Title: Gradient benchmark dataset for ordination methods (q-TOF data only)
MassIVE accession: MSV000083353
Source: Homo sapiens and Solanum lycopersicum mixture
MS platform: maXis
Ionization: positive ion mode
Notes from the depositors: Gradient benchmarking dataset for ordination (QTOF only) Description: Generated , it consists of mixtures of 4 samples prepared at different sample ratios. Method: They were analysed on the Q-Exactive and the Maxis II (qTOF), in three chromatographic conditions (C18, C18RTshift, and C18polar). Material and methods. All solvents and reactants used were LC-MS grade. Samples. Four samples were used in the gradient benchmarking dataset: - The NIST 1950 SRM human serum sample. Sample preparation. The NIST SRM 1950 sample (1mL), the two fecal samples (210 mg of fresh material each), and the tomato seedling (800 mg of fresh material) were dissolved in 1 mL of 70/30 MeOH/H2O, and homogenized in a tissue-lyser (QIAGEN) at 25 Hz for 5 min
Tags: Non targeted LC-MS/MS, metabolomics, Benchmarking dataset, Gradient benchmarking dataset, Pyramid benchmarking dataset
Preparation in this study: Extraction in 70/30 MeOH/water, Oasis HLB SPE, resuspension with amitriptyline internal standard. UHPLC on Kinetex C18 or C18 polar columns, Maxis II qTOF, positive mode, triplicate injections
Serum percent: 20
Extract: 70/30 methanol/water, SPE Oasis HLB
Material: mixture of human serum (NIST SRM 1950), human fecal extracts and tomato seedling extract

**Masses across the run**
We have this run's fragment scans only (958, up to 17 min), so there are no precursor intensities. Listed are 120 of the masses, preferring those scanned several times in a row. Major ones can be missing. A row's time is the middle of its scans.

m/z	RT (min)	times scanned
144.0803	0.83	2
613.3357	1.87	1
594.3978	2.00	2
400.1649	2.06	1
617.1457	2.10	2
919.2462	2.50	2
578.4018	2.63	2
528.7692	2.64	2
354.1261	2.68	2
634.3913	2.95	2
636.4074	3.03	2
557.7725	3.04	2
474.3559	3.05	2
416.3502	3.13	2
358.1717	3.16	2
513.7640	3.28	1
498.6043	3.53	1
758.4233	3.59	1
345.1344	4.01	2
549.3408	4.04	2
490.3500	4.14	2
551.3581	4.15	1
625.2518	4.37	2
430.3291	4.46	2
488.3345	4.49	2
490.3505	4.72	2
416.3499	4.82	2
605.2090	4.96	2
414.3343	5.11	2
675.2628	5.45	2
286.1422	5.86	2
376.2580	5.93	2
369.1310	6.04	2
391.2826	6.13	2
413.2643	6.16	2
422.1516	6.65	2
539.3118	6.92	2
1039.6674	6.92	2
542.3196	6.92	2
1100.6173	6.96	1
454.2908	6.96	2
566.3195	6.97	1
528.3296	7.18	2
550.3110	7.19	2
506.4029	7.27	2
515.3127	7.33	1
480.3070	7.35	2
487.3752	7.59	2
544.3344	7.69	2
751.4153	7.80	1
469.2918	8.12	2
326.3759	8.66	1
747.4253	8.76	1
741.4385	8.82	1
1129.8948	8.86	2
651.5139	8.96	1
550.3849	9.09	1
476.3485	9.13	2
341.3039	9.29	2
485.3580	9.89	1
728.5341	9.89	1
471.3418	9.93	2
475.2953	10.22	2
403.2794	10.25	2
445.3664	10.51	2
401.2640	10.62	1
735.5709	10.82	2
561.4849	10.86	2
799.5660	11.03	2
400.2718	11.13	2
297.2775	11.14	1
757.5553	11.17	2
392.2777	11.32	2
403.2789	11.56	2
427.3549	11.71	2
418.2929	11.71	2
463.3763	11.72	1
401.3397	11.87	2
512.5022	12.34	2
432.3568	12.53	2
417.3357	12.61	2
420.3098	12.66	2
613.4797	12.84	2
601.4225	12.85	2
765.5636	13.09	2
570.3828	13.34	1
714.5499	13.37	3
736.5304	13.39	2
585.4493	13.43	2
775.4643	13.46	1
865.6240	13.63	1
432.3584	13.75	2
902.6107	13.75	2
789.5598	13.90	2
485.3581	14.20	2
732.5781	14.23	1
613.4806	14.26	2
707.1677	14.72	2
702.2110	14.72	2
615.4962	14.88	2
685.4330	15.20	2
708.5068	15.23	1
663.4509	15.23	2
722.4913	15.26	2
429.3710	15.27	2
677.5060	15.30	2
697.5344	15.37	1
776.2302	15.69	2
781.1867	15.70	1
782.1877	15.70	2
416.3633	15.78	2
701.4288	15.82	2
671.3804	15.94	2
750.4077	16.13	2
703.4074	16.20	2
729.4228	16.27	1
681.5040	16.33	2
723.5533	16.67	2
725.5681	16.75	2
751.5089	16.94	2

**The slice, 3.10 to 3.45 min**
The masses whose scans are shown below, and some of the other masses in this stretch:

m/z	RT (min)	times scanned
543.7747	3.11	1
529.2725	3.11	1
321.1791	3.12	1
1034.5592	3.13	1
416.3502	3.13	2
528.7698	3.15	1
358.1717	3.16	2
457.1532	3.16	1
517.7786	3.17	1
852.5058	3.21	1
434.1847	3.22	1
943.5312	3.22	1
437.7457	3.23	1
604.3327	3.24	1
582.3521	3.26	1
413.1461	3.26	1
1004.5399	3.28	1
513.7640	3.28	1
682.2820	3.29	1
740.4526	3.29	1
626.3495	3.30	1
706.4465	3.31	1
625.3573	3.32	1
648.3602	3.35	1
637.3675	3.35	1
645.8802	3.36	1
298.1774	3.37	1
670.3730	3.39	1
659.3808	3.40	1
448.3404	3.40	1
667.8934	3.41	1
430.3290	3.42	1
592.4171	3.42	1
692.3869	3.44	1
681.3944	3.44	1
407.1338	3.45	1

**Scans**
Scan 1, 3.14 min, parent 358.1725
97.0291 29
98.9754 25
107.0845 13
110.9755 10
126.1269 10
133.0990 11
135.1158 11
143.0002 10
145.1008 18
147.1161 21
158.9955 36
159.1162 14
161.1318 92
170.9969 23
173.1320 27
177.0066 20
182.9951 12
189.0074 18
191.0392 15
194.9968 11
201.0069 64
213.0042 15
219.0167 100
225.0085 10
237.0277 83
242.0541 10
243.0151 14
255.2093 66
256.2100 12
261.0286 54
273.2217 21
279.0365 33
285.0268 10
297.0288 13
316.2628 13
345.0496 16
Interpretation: Likely calcium adduct ion: CaC10H30N4O7+.

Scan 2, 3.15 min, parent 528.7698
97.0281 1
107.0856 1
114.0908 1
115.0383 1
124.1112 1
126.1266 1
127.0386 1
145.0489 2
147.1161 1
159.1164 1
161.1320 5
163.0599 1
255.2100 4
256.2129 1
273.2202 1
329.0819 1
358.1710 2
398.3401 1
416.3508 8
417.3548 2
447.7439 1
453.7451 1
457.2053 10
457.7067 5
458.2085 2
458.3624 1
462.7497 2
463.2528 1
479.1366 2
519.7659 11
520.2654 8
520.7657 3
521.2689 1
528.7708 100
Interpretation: By mass alone: 161.1320 C12H17+, 159.1164 C12H15+, 147.1161 C11H15+, 126.1266 C8H16N+, 124.1112 C8H14N+, 115.0383 C5H7O3+, 107.0856 C8H11+. Formula: undetermined. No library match.

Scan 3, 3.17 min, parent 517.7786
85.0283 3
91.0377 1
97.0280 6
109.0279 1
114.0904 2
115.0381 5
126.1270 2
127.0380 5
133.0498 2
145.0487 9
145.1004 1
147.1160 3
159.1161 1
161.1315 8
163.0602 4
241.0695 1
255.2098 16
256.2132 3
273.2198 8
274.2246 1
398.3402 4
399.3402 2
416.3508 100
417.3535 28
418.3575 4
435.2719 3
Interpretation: By mass alone: 161.1315 C12H17+, 115.0381 C5H7O3+. Formula: undetermined. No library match.

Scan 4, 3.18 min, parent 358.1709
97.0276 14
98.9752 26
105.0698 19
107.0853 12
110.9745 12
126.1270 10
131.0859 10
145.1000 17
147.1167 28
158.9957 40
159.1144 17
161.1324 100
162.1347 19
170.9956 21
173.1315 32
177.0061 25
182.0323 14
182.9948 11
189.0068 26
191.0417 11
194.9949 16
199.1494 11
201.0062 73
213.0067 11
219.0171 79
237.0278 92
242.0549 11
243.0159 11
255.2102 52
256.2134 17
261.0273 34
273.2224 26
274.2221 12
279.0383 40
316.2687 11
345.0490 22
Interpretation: Likely calcium adduct ion: CaC10H30N4O7+.

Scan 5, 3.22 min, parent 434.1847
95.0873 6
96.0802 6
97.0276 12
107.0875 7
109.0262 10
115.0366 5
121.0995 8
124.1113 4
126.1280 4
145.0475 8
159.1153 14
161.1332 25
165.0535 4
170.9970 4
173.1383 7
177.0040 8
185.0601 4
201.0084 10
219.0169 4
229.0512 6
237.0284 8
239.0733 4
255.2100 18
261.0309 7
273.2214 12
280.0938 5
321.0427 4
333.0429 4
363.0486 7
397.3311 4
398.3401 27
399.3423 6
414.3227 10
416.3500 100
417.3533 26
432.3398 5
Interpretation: By mass alone: 173.1383 C7H17N4O+, 96.0802 C6H10N+. Formula: undetermined. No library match.

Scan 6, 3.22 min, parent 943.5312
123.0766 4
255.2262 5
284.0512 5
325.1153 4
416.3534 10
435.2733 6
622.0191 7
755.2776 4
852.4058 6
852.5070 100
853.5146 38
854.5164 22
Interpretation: Tentative composition C47H79N2O17+. Another ion of the same compound would help confirm this.
Peak formulas, by exact mass:
m/z 852.5070 C45H74NO14+ (C2H5NO3 lost)
m/z 435.2733 C25H39O6+
m/z 416.3534 C27H46NO2+

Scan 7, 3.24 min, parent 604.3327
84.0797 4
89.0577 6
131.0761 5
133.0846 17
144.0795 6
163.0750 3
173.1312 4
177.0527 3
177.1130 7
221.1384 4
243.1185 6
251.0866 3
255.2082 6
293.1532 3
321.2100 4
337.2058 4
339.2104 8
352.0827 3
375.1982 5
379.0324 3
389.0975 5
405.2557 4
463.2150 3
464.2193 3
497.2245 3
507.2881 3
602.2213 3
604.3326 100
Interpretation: By mass alone: 173.1312 C13H17+, 144.0795 C10H10N+, 84.0797 C5H10N+. Commonly read as 84.0797 (lysine or pipecolate immonium), though other structures fit. Formula: undetermined. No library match.

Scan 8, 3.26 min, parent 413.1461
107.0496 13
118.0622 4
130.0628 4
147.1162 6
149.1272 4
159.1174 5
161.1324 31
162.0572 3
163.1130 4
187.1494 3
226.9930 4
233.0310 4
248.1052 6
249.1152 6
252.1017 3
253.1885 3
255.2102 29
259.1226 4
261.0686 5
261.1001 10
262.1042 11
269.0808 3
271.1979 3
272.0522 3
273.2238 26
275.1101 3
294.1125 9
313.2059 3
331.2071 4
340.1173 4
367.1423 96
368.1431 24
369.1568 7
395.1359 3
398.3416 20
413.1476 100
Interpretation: Tentative composition C25H21N2O4+. This scan alone may not settle the call.

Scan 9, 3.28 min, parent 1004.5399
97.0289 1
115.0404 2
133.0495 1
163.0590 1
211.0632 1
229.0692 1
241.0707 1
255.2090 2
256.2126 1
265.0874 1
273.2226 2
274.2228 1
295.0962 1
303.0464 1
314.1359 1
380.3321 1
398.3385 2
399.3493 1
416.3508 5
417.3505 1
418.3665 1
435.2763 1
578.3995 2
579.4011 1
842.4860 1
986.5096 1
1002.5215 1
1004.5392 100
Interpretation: Ion C49H82NO20+, likely [M+H]+ of C49H81NO20; structure open. Likely class: Steroids and steroid derivatives. This scan alone may not settle the call.
Peak formulas, by exact mass:
m/z 1004.5392 C49H82NO20+ precursor
m/z 986.5096 C49H78O20+•
m/z 842.4860 C43H72NO15+
m/z 435.2763 C28H37NO3+•
m/z 418.3665 C27H48NO2+
m/z 417.3505 C31H45+
m/z 416.3508 C27H46NO2+
m/z 399.3493 C27H45NO+•
m/z 380.3321 C27H42N+
m/z 314.1359 C15H22O7+•
m/z 295.0962 C18H15O4+
m/z 265.0874 C20H11N+•
m/z 255.2090 C19H27+
m/z 241.0707 C11H13O6+
m/z 229.0692 C10H13O6+
m/z 211.0632 C13H9NO2+•
m/z 163.0590 C6H11O5+
m/z 133.0495 C5H9O4+
m/z 115.0404 C8H5N+•
m/z 97.0289 C5H5O2+

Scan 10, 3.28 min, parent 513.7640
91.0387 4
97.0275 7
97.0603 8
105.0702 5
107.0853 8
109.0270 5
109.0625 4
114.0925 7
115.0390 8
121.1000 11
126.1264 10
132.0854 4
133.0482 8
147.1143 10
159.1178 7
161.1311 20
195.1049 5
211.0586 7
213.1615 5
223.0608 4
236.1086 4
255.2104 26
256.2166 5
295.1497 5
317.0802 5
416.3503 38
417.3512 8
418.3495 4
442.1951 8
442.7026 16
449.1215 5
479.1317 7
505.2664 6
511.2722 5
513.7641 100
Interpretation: By mass alone: 161.1311 C12H17+, 121.1000 C9H13+, 115.0390 C5H7O3+, 107.0853 C8H11+, 105.0702 C8H9+, 91.0387 C3H7O3+. Formula: undetermined. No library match.

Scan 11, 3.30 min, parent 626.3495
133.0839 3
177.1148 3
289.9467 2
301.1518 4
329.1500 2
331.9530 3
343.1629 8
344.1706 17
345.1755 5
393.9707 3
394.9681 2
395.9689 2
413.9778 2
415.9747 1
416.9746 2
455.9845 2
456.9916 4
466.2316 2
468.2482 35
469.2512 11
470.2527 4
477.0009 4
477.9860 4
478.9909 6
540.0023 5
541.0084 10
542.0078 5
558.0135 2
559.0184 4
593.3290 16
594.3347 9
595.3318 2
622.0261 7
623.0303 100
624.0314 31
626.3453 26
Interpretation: Tentative composition C32H52NO11+. This scan alone may not settle the call. Some main peaks are unassigned, so the spectrum may be mixed.

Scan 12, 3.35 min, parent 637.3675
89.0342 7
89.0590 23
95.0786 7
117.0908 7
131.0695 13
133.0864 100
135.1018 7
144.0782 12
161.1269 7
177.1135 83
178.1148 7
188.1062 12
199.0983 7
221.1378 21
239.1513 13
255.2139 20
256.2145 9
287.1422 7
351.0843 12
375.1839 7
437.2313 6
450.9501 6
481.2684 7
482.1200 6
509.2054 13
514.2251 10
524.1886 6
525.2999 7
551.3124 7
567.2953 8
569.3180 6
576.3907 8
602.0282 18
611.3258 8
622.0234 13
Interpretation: By mass alone: 135.1018 C6H15O3+, 133.0864 C6H13O3+, 117.0908 C6H13O2+, 89.0590 C4H9O2+. Commonly read as 133.0864 (polyethylene glycol unit), 89.0590 (polyethylene glycol unit), though other structures fit. Formula: undetermined. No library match.

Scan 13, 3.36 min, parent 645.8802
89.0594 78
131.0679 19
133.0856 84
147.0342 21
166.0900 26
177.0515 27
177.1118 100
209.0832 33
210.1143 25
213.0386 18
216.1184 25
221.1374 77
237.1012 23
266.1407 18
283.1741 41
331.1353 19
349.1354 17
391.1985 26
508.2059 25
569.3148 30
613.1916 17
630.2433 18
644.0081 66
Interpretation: By mass alone: 133.0856 C6H13O3+, 89.0594 C4H9O2+. Commonly read as 133.0856 (polyethylene glycol unit), 89.0594 (polyethylene glycol unit), though other structures fit. Formula: undetermined. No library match.

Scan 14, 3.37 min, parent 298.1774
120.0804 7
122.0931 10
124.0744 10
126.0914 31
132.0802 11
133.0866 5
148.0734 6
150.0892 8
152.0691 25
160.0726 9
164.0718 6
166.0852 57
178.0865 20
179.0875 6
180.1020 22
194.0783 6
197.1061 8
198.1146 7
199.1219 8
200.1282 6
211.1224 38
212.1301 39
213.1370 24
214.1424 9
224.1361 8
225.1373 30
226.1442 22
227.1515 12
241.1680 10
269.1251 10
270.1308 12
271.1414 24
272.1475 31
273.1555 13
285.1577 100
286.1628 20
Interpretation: By mass alone: 132.0802 C9H10N+, 126.0914 C7H12NO+, 120.0804 C8H10N+. Formula: undetermined. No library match.

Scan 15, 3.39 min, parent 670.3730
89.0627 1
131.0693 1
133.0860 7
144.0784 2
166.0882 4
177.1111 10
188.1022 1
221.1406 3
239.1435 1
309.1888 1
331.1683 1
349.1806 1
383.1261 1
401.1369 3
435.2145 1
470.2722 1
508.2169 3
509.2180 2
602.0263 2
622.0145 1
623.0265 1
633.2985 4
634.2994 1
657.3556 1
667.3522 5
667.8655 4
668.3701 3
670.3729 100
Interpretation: Tentative composition C32H57NNaO12+. Another ion of the same compound would help confirm this.

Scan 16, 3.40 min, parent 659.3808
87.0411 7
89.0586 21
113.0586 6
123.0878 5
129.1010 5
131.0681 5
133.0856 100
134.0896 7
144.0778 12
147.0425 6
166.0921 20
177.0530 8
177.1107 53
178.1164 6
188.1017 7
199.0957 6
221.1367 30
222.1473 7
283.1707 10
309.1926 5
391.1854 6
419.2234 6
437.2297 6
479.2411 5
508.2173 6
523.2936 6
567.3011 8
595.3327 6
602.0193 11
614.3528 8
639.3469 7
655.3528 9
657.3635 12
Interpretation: By mass alone: 133.0856 C6H13O3+, 89.0586 C4H9O2+. Commonly read as 133.0856 (polyethylene glycol unit), 89.0586 (polyethylene glycol unit), though other structures fit. Formula: undetermined. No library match.

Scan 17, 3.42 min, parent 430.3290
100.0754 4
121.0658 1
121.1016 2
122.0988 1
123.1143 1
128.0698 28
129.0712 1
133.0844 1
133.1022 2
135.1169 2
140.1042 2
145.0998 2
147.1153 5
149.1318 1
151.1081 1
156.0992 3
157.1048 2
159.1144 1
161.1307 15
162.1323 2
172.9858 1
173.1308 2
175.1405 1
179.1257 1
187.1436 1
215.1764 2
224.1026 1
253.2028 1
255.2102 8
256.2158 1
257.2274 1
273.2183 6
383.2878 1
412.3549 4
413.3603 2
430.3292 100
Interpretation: Tentative composition C27H44NO3+. This scan alone may not settle the call.
Peak formulas, by exact mass:
m/z 430.3292 C27H44NO3+ precursor
m/z 255.2102 C19H27+
m/z 145.0998 C11H13+
m/z 135.1169 C10H15+
m/z 128.0698 C6H10NO2+
m/z 121.1016 C9H13+
m/z 100.0754 C5H10NO+

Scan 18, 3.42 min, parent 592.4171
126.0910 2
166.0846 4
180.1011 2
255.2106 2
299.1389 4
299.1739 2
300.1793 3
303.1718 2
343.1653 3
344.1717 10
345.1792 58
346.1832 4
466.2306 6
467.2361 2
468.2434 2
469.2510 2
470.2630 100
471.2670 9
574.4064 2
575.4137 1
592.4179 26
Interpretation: Tentative composition C34H58NO7+. This scan alone may not settle the call. Some main peaks are unassigned, so the spectrum may be mixed.

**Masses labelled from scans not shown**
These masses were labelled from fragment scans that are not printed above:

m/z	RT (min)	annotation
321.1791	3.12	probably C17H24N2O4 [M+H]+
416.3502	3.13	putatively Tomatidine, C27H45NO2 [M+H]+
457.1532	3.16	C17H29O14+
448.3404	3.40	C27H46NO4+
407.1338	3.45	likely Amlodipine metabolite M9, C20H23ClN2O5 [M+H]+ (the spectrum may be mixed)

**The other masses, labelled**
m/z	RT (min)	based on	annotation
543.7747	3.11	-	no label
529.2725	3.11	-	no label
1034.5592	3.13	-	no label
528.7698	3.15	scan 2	no label
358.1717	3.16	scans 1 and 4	probably a calcium adduct ion
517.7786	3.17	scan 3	no label
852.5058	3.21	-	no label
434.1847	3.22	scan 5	no label
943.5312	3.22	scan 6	tentatively C47H79N2O17+
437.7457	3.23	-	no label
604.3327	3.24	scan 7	no label
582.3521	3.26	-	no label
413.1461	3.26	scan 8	tentatively C25H21N2O4+
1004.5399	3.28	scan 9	probably C49H81NO20 [M+H]+
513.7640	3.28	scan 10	no label
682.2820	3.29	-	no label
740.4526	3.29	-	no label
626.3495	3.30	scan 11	tentatively C32H52NO11+ (the spectrum may be mixed), in a PEG-type series, so probably a contaminant
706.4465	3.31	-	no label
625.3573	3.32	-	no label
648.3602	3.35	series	probably an ethoxylated polymer, one of a series with steps of C2H4O
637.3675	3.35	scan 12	no label
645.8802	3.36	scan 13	no label
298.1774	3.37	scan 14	no label
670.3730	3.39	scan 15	tentatively C32H57NNaO12+, in a PEG-type series, so probably a contaminant
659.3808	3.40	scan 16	no label
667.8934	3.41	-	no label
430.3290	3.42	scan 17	tentatively C27H44NO3+
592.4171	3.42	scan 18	tentatively C34H58NO7+ (the spectrum may be mixed)
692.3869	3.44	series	probably an ethoxylated polymer, one of a series with steps of C2H4O
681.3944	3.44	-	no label